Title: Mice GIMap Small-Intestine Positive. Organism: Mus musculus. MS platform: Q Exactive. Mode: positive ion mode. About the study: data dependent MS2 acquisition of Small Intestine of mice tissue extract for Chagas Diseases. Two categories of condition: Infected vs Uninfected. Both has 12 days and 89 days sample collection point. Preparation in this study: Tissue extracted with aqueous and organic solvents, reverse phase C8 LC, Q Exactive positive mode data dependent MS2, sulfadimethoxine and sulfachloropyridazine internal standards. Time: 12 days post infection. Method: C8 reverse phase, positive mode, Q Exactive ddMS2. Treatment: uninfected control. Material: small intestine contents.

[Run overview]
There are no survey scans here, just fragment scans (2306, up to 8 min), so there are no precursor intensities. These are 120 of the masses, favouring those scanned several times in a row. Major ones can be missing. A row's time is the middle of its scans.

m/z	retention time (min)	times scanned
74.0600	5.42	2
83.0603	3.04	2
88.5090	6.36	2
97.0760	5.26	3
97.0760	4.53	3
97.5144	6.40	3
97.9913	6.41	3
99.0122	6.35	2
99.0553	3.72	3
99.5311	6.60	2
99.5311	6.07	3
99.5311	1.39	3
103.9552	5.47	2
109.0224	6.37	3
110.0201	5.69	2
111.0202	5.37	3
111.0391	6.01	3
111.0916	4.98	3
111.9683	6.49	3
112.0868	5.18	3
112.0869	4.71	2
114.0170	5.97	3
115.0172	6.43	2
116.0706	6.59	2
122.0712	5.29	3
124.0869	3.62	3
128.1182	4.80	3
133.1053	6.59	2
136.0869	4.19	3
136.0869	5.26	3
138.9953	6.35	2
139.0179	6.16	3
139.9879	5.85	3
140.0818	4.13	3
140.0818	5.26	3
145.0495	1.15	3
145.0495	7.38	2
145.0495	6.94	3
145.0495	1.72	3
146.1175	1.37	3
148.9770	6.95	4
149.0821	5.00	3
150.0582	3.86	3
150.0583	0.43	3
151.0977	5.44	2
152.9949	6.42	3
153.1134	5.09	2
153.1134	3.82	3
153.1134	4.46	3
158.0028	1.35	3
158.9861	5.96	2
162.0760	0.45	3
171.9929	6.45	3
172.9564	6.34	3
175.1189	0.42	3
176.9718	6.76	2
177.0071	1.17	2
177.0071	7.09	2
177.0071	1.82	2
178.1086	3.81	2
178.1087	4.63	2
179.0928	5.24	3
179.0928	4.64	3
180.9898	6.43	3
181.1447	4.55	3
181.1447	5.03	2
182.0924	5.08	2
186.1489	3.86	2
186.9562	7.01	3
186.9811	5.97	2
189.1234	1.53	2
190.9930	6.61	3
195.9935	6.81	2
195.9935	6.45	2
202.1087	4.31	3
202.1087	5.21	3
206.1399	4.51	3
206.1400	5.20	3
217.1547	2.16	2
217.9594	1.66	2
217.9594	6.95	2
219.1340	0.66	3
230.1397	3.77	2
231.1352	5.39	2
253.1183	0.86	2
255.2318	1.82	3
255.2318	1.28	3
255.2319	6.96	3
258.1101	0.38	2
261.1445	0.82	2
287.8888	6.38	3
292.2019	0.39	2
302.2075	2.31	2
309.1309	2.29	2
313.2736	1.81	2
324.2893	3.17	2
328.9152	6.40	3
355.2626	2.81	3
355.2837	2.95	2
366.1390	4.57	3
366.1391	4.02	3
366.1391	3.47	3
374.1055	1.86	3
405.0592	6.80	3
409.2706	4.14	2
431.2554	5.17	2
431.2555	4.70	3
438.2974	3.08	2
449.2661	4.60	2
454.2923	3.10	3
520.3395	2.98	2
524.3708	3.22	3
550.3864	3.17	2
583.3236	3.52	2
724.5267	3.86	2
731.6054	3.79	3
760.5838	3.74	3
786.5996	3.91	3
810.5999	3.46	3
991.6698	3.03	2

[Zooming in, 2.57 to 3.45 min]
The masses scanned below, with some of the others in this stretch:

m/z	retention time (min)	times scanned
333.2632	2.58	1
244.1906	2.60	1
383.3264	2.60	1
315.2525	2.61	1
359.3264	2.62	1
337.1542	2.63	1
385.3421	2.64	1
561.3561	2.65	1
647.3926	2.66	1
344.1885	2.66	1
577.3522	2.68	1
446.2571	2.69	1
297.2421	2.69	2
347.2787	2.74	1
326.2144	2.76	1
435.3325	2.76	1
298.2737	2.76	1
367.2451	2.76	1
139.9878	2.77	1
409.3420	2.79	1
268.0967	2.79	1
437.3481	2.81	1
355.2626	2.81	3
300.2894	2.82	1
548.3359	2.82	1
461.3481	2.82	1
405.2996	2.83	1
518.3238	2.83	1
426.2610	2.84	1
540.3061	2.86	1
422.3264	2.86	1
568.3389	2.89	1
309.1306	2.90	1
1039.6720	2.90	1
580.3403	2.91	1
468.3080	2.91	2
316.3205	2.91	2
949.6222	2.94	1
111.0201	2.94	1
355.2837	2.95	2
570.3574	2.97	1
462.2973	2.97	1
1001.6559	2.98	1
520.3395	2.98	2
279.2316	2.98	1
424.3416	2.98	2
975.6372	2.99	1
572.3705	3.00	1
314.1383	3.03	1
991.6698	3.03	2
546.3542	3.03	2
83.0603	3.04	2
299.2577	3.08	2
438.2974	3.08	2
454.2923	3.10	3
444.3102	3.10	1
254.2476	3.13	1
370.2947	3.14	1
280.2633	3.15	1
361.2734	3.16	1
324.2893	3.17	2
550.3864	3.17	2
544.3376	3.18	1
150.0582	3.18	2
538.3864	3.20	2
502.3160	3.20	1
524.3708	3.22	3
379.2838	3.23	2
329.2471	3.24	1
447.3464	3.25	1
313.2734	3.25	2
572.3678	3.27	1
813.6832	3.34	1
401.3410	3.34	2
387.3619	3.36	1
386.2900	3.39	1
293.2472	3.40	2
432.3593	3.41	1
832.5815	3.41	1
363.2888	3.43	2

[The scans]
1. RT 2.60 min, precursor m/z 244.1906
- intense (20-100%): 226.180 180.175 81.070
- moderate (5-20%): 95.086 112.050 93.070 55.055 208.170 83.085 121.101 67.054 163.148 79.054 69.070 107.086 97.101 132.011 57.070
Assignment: Likely formula C13H25NO3 ([M+H]+, ion C13H26NO3+). Estimated probability 0.95. Class: Fatty Acyls.
Peak assignments: 55.055 C4H7+ (loss of C9H19NO3); 57.070 C4H9+ (loss of C9H17NO3); 67.054 C5H7+ (loss of C8H19NO3); 69.070 C5H9+ (loss of C8H17NO3); 79.054 C6H7+; 81.070 C6H9+ (loss of C7H17NO3); 83.085 C6H11+ (loss of C7H15NO3); 93.070 C7H9+; 95.086 C7H11+ (loss of C6H15NO3); 97.101 C7H13+ (loss of C6H13NO3); 107.086 C8H11+; 121.101 C9H13+; 163.148 C12H19+; 180.175 C12H22N+ (loss of CH2O2 + H2O); 208.170 C13H22NO+ (loss of 2 H2O); 226.180 C13H24NO2+ (loss of H2O)
Possible structures for C13H25NO3 [M+H]+ (probability): 13-amino-13-oxotridecanoic acid, NC(=O)CCCCCCCCCCCC(=O)O (in silico), p=0.21; something else, p=0.79

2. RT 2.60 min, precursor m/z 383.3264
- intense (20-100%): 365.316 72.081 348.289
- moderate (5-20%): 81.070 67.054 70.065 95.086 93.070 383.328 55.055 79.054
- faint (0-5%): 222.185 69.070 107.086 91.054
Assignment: Likely formula C22H42N2O3 ([M+H]+, ion C22H43N2O3+). Estimated probability 0.99.
Peak assignments: 55.055 C4H7+; 67.054 C5H7+; 69.070 C5H9+; 70.065 C4H8N+; 72.081 C4H10N+; 79.054 C6H7+; 81.070 C6H9+; 91.054 C7H7+; 93.070 C7H9+; 95.086 C7H11+; 107.086 C8H11+; 222.185 C14H24NO+ (loss of C8H19NO2); 348.289 C22H38NO2+ (loss of H2O + NH3); 365.316 C22H41N2O2+ (loss of H2O); 383.328 C22H43N2O3+ (precursor)

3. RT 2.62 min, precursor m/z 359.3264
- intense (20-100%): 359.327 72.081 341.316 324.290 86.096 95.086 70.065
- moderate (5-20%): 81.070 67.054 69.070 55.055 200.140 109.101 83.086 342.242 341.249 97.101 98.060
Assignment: Likely formula C20H42N2O3 ([M+H]+, ion C20H43N2O3+). Estimated probability 0.75.
Peak assignments: 55.055 C4H7+; 67.054 C5H7+; 69.070 C5H9+; 70.065 C4H8N+; 72.081 C4H10N+; 81.070 C6H9+; 83.086 C6H11+; 86.096 C5H12N+; 95.086 C7H11+; 97.101 C7H13+; 98.060 C5H8NO+; 109.101 C8H13+; 324.290 C20H38NO2+ (loss of H2O + NH3); 341.316 C20H41N2O2+ (loss of H2O); 359.327 C20H43N2O3+ (precursor)
Possible structures for C20H42N2O3 [M+H]+ (probability): NCCCCNC(=O)CCCCCCCC(O)CCCCCCCO (in silico), p=0.06; NCCCCNC(=O)CCCCCCCCC(O)CCCCCCO (in silico), p=0.04; something else, p=0.90

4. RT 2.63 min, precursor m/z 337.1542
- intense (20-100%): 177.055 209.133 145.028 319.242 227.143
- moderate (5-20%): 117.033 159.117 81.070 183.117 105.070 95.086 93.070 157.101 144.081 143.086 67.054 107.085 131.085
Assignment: [M+H]+ of C20H20N2O3; best candidate, uncertain: COc1cc(C=CC(=O)NCCc2c[nH]c3ccccc23)ccc1O. Estimated probability 0.55.
Peak assignments: 67.054 C5H7+; 81.070 C6H9+; 93.070 C7H9+; 95.086 C7H11+; 105.070 C8H9+; 107.085 C8H11+; 117.033 C8H5O+; 131.085 C10H11+; 143.086 C11H11+ (loss of C9H10N2O3); 144.081 C10H10N+ (loss of C10H11NO3); 145.028 C9H5O2+ (loss of C11H16N2O); 157.101 C12H13+ (loss of C8H8N2O3); 159.117 C12H15+ (loss of C8H6N2O3); 177.055 C10H9O3+ (loss of C10H12N2); 183.117 C14H15+ (loss of C6H6N2O3); 209.133 C16H17+ (loss of C4H4N2O3); 227.143 C16H19O+ (loss of C4H2N2O2)
Possible structures for C20H20N2O3 [M+H]+ (probability): COc1cc(C=CC(=O)NCCc2c[nH]c3ccccc23)ccc1O, p=0.55; something else, p=0.45

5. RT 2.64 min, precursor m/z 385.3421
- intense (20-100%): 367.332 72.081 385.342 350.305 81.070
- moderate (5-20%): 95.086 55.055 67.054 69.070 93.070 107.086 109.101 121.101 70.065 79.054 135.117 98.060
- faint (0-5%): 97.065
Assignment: Likely formula C22H44N2O3 ([M+H]+, ion C22H45N2O3+). Estimated probability 0.99.
Peak assignments: 55.055 C4H7+; 67.054 C5H7+; 69.070 C5H9+; 70.065 C4H8N+; 72.081 C4H10N+; 79.054 C6H7+; 81.070 C6H9+; 93.070 C7H9+; 95.086 C7H11+; 97.065 C6H9O+; 98.060 C5H8NO+; 107.086 C8H11+; 109.101 C8H13+; 121.101 C9H13+; 135.117 C10H15+; 350.305 C22H40NO2+ (loss of H2O + NH3); 367.332 C22H43N2O2+ (loss of H2O); 385.342 C22H45N2O3+ (precursor)

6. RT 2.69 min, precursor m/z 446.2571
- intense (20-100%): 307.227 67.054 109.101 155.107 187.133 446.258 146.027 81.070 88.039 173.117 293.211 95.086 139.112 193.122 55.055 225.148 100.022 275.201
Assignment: Ion formula probably C22H40NO6S+. Estimated probability 0.88.
Peak assignments: 55.055 C4H7+; 67.054 C5H7+; 81.070 C6H9+; 88.039 C3H6NO2+; 95.086 C7H11+; 100.022 C4H6NS+; 109.101 C8H13+; 139.112 C9H15O+; 146.027 C5H8NO2S+; 155.107 C9H15O2+; 173.117 C9H17O3+; 187.133 C10H19O3+; 193.122 C12H17O2+; 225.148 C13H21O3+; 275.201 C18H27O2+; 293.211 C18H29O3+ (loss of C4H11NO3S); 307.227 C19H31O3+ (loss of C3H9NO3S); 446.258 C22H40NO6S+ (precursor)

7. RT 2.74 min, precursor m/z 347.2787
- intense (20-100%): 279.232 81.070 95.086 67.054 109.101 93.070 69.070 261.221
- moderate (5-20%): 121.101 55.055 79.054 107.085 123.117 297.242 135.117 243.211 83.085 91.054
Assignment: Likely formula C19H38O5 ([M+H]+, ion C19H39O5+). Estimated probability 0.98. Class: Fatty Acyls.
Peak assignments: 55.055 C4H7+; 67.054 C5H7+; 69.070 C5H9+; 79.054 C6H7+; 81.070 C6H9+; 83.085 C6H11+; 91.054 C7H7+; 93.070 C7H9+; 95.086 C7H11+; 107.085 C8H11+; 109.101 C8H13+; 121.101 C9H13+; 123.117 C9H15+; 135.117 C10H15+; 243.211 C18H27+; 261.221 C18H29O+; 279.232 C18H31O2+; 297.242 C18H33O3+
Possible structures for C19H38O5 [M+H]+ (probability): methyl 9,10,18-trihydroxyoctadecanoate, COC(=O)CCCCCCCC(O)C(O)CCCCCCCCO, p=0.04; 9,18-dihydroxy-10-methoxyoctadecanoic acid, COC(CCCCCCCCO)C(O)CCCCCCCC(=O)O, p=0.04; 10,18-dihydroxy-9-methoxyoctadecanoic acid, COC(CCCCCCCC(=O)O)C(O)CCCCCCCCO, p=0.04; something else, p=0.88

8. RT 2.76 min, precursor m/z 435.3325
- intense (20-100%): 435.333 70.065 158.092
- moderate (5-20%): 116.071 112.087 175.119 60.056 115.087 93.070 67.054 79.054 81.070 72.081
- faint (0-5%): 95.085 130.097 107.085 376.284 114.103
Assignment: Likely formula C24H42N4O3 ([M+H]+, ion C24H43N4O3+). Estimated probability 0.98.
Peak assignments: 67.054 C5H7+; 70.065 C4H8N+; 72.081 C4H10N+; 79.054 C6H7+; 81.070 C6H9+; 93.070 C7H9+; 95.085 C7H11+; 107.085 C8H11+; 112.087 C5H10N3+; 114.103 C5H12N3+; 115.087 C5H11N2O+; 116.071 C5H10NO2+; 130.097 C5H12N3O+; 158.092 C6H12N3O2+; 175.119 C6H15N4O2+; 376.284 C23H38NO3+ (loss of CH5N3); 435.333 C24H43N4O3+ (precursor)

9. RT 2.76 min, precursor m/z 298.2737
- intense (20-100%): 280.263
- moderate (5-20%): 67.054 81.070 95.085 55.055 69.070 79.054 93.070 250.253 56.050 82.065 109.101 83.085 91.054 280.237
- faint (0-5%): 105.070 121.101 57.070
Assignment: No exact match. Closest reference: SPB 17:1;O2 ([M+H]+ 286.2741), shifted by +12.0000 (+C). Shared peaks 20, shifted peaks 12. Ion C18H36NO2+, neutral C18H35NO2. The scaffold is a hypothesis.
Peak assignments: 55.055 C4H7+; 56.050 C3H6N+; 57.070 C4H9+; 67.054 C5H7+; 69.070 C5H9+; 79.054 C6H7+; 81.070 C6H9+; 82.065 C5H8N+; 83.085 C6H11+; 91.054 C7H7+; 93.070 C7H9+; 95.085 C7H11+; 105.070 C8H9+; 109.101 C8H13+ (loss of C10H23NO2); 121.101 C9H13+; 250.253 C17H32N+ (loss of CH4O2); 280.263 C18H34NO+ (loss of H2O)

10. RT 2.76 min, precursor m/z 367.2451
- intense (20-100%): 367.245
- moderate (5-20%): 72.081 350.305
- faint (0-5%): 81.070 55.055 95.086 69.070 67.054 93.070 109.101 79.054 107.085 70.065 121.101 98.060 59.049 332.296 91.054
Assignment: Composition C19H36NaO5+; not identified further. This ion alone may not settle the call.

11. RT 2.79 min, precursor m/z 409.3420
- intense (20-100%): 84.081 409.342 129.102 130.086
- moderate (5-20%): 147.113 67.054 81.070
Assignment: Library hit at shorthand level: FA 18:2 amide of lysine | C24H44N2O3 | [M+H]+. (N-acyl amide).
Peak assignments: 67.054 C5H7+; 81.070 C6H9+; 84.081 C5H10N+; 129.102 C6H13N2O+; 130.086 C6H12NO2+; 147.113 C6H15N2O2+; 409.342 C24H45N2O3+ (precursor)

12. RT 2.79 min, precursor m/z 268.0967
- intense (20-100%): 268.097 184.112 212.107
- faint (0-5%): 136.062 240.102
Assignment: Composition C16H14NO3+; not identified further. Estimated probability 1.00. Class: Coumarins and derivatives.
Peak assignments: 184.112 C13H14N+ (loss of C3O3); 212.107 C14H14NO+ (loss of C2O2); 240.102 C15H14NO2+ (loss of CO); 268.097 C16H14NO3+ (precursor)

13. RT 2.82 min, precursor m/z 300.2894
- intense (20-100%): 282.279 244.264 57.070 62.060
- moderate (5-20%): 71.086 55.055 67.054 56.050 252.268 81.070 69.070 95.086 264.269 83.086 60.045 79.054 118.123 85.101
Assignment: Composition C18H38NO2+; not identified further. Estimated probability 1.00.
Peak assignments: 55.055 C4H7+; 56.050 C3H6N+; 57.070 C4H9+; 60.045 C2H6NO+; 62.060 C2H8NO+; 67.054 C5H7+; 69.070 C5H9+; 71.086 C5H11+; 79.054 C6H7+; 81.070 C6H9+; 83.086 C6H11+; 85.101 C6H13+; 95.086 C7H11+; 118.123 C6H16NO+ (loss of C12H22O); 244.264 C15H34NO+ (loss of C3H4O); 252.268 C17H34N+ (loss of CH4O2); 264.269 C18H34N+ (loss of 2 H2O); 282.279 C18H36NO+ (loss of H2O)

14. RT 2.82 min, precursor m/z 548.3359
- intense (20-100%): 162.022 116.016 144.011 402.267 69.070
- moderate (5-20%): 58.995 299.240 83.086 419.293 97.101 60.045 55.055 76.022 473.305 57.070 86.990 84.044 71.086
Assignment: Ion formula probably C25H47N4O9+. What was isolated is the M+1 isotope of that ion. Estimated probability 0.73.

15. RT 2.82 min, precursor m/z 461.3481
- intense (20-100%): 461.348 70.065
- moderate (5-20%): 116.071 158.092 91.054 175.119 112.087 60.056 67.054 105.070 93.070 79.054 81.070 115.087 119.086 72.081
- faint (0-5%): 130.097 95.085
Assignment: Lipid FA 20:4 amide of arginine (C26H44N4O3, [M+H]+), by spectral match. Double-bond position and branching are not determined.
Peak assignments: 67.054 C5H7+; 70.065 C4H8N+; 72.081 C4H10N+; 79.054 C6H7+; 81.070 C6H9+; 91.054 C7H7+; 93.070 C7H9+; 95.085 C7H11+; 105.070 C8H9+; 112.087 C5H10N3+; 115.087 C5H11N2O+; 116.071 C5H10NO2+; 119.086 C9H11+; 130.097 C5H12N3O+; 158.092 C6H12N3O2+; 175.119 C6H15N4O2+; 461.348 C26H45N4O3+ (precursor)

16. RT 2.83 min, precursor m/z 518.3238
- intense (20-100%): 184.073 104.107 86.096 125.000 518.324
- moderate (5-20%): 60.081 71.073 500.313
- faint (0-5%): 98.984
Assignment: Fragments are those of a lysophosphatidylcholine. Mass fits LPC 18:3, C26H48NO7P, as [M+H]+.
Peak assignments: 60.081 C3H10N+; 86.096 C5H12N+; 98.984 H4O4P+; 104.107 C5H14NO+; 125.000 C2H6O4P+; 184.073 C5H15NO4P+; 500.313 C26H47NO6P+ (loss of H2O); 518.324 C26H49NO7P+ (precursor)

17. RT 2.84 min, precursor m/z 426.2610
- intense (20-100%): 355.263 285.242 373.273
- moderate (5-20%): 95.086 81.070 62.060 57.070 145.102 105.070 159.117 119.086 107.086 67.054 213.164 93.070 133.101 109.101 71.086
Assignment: Fragments are those of a lysophosphatidylethanolamine. Mass fits LPE 14:0, C19H40NO7P, as [M+H]+. Branching and the place of the chain on the backbone are not determined.
Peak assignments: 57.070 C4H9+; 62.060 C2H8NO+; 67.054 C5H7+; 71.086 C5H11+; 81.070 C6H9+; 93.070 C7H9+; 95.086 C7H11+; 105.070 C8H9+; 107.086 C8H11+; 109.101 C8H13+; 119.086 C9H11+; 133.101 C10H13+; 145.102 C11H13+; 159.117 C12H15+; 213.164 C16H21+; 285.242 C17H33O3+ (loss of C2H8NO4P)

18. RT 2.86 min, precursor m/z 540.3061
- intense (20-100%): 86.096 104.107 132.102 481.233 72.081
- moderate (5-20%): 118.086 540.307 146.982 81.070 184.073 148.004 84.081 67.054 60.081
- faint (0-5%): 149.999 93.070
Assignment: Comes out with scan 16, and together they fit one molecule, C26H48NO7P, as [M+H]+ there and [M+Na]+ here. Tentatively the lipid LPC 18:3 (C26H48NO7P, [M+Na]+). Estimated probability 0.60.
Peak assignments: 60.081 C3H10N+; 67.054 C5H7+; 72.081 C4H10N+; 81.070 C6H9+; 84.081 C5H10N+; 86.096 C5H12N+; 93.070 C7H9+; 104.107 C5H14NO+; 118.086 C5H12NO2+; 132.102 C6H14NO2+; 146.982 C2H5NaO4P+; 481.233 C23H39NaO7P+ (loss of C3H9N); 540.307 C26H48NNaO7P+ (precursor)

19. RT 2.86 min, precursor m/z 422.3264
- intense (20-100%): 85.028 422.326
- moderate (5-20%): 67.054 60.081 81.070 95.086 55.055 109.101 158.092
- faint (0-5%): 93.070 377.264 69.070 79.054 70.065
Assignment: Fragments are those of a acylcarnitine. Mass fits CAR 18:3, C25H43NO4, as [M+H]+.
Peak assignments: 55.055 C4H7+; 60.081 C3H10N+; 67.054 C5H7+; 69.070 C5H9+; 70.065 C4H8N+; 79.054 C6H7+; 81.070 C6H9+; 85.028 C4H5O2+; 93.070 C7H9+; 95.086 C7H11+; 109.101 C8H13+; 422.326 C25H44NO4+ (precursor)

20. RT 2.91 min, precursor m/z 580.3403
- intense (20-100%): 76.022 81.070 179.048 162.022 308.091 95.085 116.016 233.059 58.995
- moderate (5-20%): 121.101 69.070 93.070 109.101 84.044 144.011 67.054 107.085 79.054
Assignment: Ion formula probably C30H50N3O6S+. Estimated probability 0.89.
Peak assignments: 58.995 C2H3S+; 67.054 C5H7+; 69.070 C5H9+; 76.022 C2H6NS+; 79.054 C6H7+; 81.070 C6H9+; 84.044 C4H6NO+; 93.070 C7H9+; 95.085 C7H11+; 107.085 C8H11+; 109.101 C8H13+; 116.016 C4H6NOS+; 121.101 C9H13+; 144.011 C5H6NO2S+; 162.022 C5H8NO3S+

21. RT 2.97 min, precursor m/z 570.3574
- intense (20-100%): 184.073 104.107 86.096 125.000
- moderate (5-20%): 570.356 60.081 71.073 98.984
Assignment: [M+H]+ of LPC 22:5, C30H52NO7P (rule-based lipid annotation).
Peak assignments: 60.081 C3H10N+; 86.096 C5H12N+; 98.984 H4O4P+; 104.107 C5H14NO+; 125.000 C2H6O4P+; 184.073 C5H15NO4P+; 570.356 C30H53NO7P+ (precursor)

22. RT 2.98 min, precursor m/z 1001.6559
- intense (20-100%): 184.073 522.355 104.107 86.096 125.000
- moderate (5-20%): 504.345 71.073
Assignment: Fragments with one fitting formula: 104.107 C5H14NO+, 86.096 C5H12N+. Commonly read as 104.107 (choline), though other structures fit.

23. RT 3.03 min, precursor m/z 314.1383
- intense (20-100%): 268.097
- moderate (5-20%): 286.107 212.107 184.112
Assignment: [M+H]+ of C18H19NO4: Coumarin 314, CCOC(=O)c1cc2cc3c4c(c2oc1=O)CCCN4CCC3. Estimated probability 0.90. Class: Coumarins and derivatives.
Peak assignments: 184.112 C13H14N+ (loss of C5H6O4); 212.107 C14H14NO+ (loss of C4H6O3); 268.097 C16H14NO3+ (loss of C2H6O); 286.107 C16H16NO4+ (loss of C2H4)
Possible structures for C18H19NO4 [M+H]+ (probability): Coumarin 314, CCOC(=O)c1cc2cc3c4c(c2oc1=O)CCCN4CCC3, p=0.90; something else, p=0.10

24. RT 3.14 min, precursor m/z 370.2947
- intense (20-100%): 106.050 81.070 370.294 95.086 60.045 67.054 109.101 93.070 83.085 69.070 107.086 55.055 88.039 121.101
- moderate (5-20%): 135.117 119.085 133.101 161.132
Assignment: Composition C21H40NO4+; not identified further. Estimated probability 0.98. Class: Carboxylic acids and derivatives.
Peak assignments: 55.055 C4H7+; 60.045 C2H6NO+; 67.054 C5H7+; 69.070 C5H9+; 81.070 C6H9+; 83.085 C6H11+; 88.039 C3H6NO2+; 93.070 C7H9+; 95.086 C7H11+; 106.050 C3H8NO3+; 107.086 C8H11+; 109.101 C8H13+; 119.085 C9H11+; 121.101 C9H13+; 133.101 C10H13+; 135.117 C10H15+; 161.132 C12H17+; 370.294 C21H40NO4+ (precursor)

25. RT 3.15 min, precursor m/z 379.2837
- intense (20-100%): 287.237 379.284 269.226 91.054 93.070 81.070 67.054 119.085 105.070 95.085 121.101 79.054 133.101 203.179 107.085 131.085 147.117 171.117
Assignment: Composition C23H39O4+; not identified further. Estimated probability 1.00. Class: Glycerolipids.
Peak assignments: 67.054 C5H7+; 79.054 C6H7+; 81.070 C6H9+; 91.054 C7H7+; 93.070 C7H9+; 95.085 C7H11+; 105.070 C8H9+; 107.085 C8H11+; 119.085 C9H11+; 121.101 C9H13+; 131.085 C10H11+; 133.101 C10H13+; 147.117 C11H15+; 171.117 C13H15+; 203.179 C15H23+ (loss of C8H16O4); 269.226 C20H29+; 287.237 C20H31O+ (loss of C3H8O3); 379.284 C23H39O4+ (precursor)

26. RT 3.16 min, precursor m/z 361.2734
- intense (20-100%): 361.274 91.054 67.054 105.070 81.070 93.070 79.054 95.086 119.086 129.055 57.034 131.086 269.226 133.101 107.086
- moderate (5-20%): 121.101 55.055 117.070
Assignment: Composition C23H37O3+; not identified further. Estimated probability 1.00.
Peak assignments: 55.055 C4H7+; 57.034 C3H5O+; 67.054 C5H7+; 79.054 C6H7+; 81.070 C6H9+; 91.054 C7H7+; 93.070 C7H9+; 95.086 C7H11+; 105.070 C8H9+; 107.086 C8H11+; 117.070 C9H9+; 119.086 C9H11+; 121.101 C9H13+; 129.055 C6H9O3+; 131.086 C10H11+; 133.101 C10H13+; 269.226 C20H29+ (loss of C3H8O3); 361.274 C23H37O3+ (precursor)

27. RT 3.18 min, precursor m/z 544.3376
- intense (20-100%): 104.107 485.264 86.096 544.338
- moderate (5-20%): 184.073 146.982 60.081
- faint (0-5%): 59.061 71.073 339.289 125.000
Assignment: [M+Na]+ of LPC 18:1, C26H52NO7P; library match, given at the level the spectrum supports. (lysophosphatidylcholine).
Peak assignments: 86.096 C5H12N+; 104.107 C5H14NO+; 146.982 C2H5NaO4P+; 339.289 C21H39O3+; 485.264 C23H43NaO7P+ (loss of C3H9N); 544.338 C26H52NNaO7P+ (precursor)

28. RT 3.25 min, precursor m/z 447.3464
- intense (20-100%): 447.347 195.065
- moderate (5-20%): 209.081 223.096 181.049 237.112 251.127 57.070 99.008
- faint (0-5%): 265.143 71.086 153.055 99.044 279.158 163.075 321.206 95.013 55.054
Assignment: Composition C28H47O4+; not identified further. Estimated probability 0.93.
Peak assignments: 55.054 C4H7+; 57.070 C4H9+; 71.086 C5H11+; 95.013 C5H3O2+; 99.008 C4H3O3+; 99.044 C5H7O2+; 153.055 C8H9O3+; 163.075 C10H11O2+; 181.049 C9H9O4+; 195.065 C10H11O4+; 209.081 C11H13O4+; 223.096 C12H15O4+; 237.112 C13H17O4+; 251.127 C14H19O4+ (loss of C14H28); 265.143 C15H21O4+ (loss of C13H26); 279.158 C16H23O4+ (loss of C12H24); 321.206 C19H29O4+ (loss of C9H18); 447.347 C28H47O4+ (precursor)

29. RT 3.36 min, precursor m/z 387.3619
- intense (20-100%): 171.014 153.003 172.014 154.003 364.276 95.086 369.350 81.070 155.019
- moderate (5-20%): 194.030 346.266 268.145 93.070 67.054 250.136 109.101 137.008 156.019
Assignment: Ion formula probably C27H47O+. Some main peaks are unassigned, so the spectrum may be mixed.

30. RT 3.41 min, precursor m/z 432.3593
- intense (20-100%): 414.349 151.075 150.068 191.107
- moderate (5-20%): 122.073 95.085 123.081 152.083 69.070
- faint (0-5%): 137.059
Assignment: Candidate ion formulas, none certain: C26H46N3O2+ 0.67. If right, neutral C26H45N3O2, [M+H]+. Assuming C26H46N3O2+: fragment formulas: 414.349 C26H44N3O+, 191.107 C12H15O2+, 151.075 C9H11O2+, 137.059 C8H9O2+, 123.081 C8H11O+, 95.085 C7H11+, 69.070 C5H9+. Neutral losses: H2O to 414.349.

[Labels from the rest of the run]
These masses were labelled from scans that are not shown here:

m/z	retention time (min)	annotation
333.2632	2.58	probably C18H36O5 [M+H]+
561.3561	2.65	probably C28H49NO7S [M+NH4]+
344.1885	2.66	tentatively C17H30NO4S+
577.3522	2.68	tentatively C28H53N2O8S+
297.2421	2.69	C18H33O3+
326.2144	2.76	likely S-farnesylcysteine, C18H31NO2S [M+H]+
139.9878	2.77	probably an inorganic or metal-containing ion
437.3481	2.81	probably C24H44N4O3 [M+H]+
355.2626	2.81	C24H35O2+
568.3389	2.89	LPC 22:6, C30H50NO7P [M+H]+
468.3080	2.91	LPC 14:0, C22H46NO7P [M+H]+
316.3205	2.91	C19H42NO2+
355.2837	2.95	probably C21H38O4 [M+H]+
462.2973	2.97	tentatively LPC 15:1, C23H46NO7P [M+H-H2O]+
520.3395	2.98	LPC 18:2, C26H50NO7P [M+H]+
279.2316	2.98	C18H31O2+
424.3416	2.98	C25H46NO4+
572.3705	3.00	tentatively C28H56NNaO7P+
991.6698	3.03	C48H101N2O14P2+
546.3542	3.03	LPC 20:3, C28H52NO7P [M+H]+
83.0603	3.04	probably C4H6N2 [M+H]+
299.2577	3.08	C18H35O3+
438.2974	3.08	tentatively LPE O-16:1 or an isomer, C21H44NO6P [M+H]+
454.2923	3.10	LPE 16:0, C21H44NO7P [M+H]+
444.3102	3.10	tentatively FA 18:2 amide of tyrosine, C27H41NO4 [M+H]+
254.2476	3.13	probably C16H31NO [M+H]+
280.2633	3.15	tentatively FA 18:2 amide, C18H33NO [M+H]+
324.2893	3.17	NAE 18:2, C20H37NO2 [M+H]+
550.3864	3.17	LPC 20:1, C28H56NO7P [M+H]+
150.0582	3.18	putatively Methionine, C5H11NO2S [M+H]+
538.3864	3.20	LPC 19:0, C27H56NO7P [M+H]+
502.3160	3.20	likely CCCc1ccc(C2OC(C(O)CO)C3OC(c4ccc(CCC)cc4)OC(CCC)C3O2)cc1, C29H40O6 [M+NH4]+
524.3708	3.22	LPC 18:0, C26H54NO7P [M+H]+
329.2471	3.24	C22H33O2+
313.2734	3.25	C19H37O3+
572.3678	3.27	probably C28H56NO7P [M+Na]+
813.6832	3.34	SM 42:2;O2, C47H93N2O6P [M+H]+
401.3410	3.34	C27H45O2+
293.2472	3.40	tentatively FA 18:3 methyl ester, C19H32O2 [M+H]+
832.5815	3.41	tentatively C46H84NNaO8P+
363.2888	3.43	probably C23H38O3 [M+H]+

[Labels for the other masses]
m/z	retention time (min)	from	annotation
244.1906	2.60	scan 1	probably C13H25NO3 [M+H]+
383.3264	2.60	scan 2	probably C22H42N2O3 [M+H]+
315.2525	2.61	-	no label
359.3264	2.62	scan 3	probably C20H42N2O3 [M+H]+
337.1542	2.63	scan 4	tentatively COc1cc(C=CC(=O)NCCc2c[nH]c3ccccc23)ccc1O, C20H20N2O3 [M+H]+
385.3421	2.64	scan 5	probably C22H44N2O3 [M+H]+
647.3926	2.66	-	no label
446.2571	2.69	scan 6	tentatively C22H40NO6S+
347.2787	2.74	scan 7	probably C19H38O5 [M+H]+
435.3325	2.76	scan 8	probably C24H42N4O3 [M+H]+
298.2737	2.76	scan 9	probably C18H35NO2 [M+H]+
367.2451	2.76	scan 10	probably C19H36NaO5+
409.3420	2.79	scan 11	putatively FA 18:2 amide of lysine, C24H44N2O3 [M+H]+
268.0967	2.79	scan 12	C16H14NO3+
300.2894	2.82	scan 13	C18H38NO2+
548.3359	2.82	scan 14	perhaps an isotope peak of C25H47N4O9+
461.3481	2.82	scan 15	putatively FA 20:4 amide of arginine, C26H44N4O3 [M+H]+
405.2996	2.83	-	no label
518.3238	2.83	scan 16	LPC 18:3, C26H48NO7P [M+H]+
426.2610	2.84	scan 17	LPE 14:0, C19H40NO7P [M+H]+
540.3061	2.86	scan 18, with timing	probably [M+Na]+ of the molecule that gives 518.3238 (LPC 18:3)
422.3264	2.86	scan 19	CAR 18:3, C25H43NO4 [M+H]+
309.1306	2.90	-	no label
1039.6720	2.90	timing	probably [2M+H]+ of the molecule that gives 520.3395 (LPC 18:2)
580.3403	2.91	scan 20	tentatively C30H50N3O6S+
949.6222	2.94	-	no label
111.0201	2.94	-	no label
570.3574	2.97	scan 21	LPC 22:5, C30H52NO7P [M+H]+
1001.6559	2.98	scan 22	no label
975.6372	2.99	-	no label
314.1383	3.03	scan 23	Coumarin 314, C18H19NO4 [M+H]+, usually a lab contaminant
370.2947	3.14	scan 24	C21H40NO4+
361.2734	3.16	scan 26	C23H37O3+
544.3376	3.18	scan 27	putatively LPC 18:1, C26H52NO7P [M+Na]+
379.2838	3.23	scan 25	C23H39O4+
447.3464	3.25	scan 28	C28H47O4+
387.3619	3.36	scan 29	tentatively C27H47O+ (the spectrum may be mixed)
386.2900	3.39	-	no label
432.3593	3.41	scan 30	no label

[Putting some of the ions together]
- At 2.83 min, 2 masses probably come from one molecule, LPC 18:3 (C26H48NO7P): 518.3238 [M+H]+ and 540.3061 [M+Na]+.
- At 2.98 min, 2 masses probably come from one molecule, LPC 18:2 (C26H50NO7P): 520.3395 [M+H]+ and 1039.6720 [2M+H]+.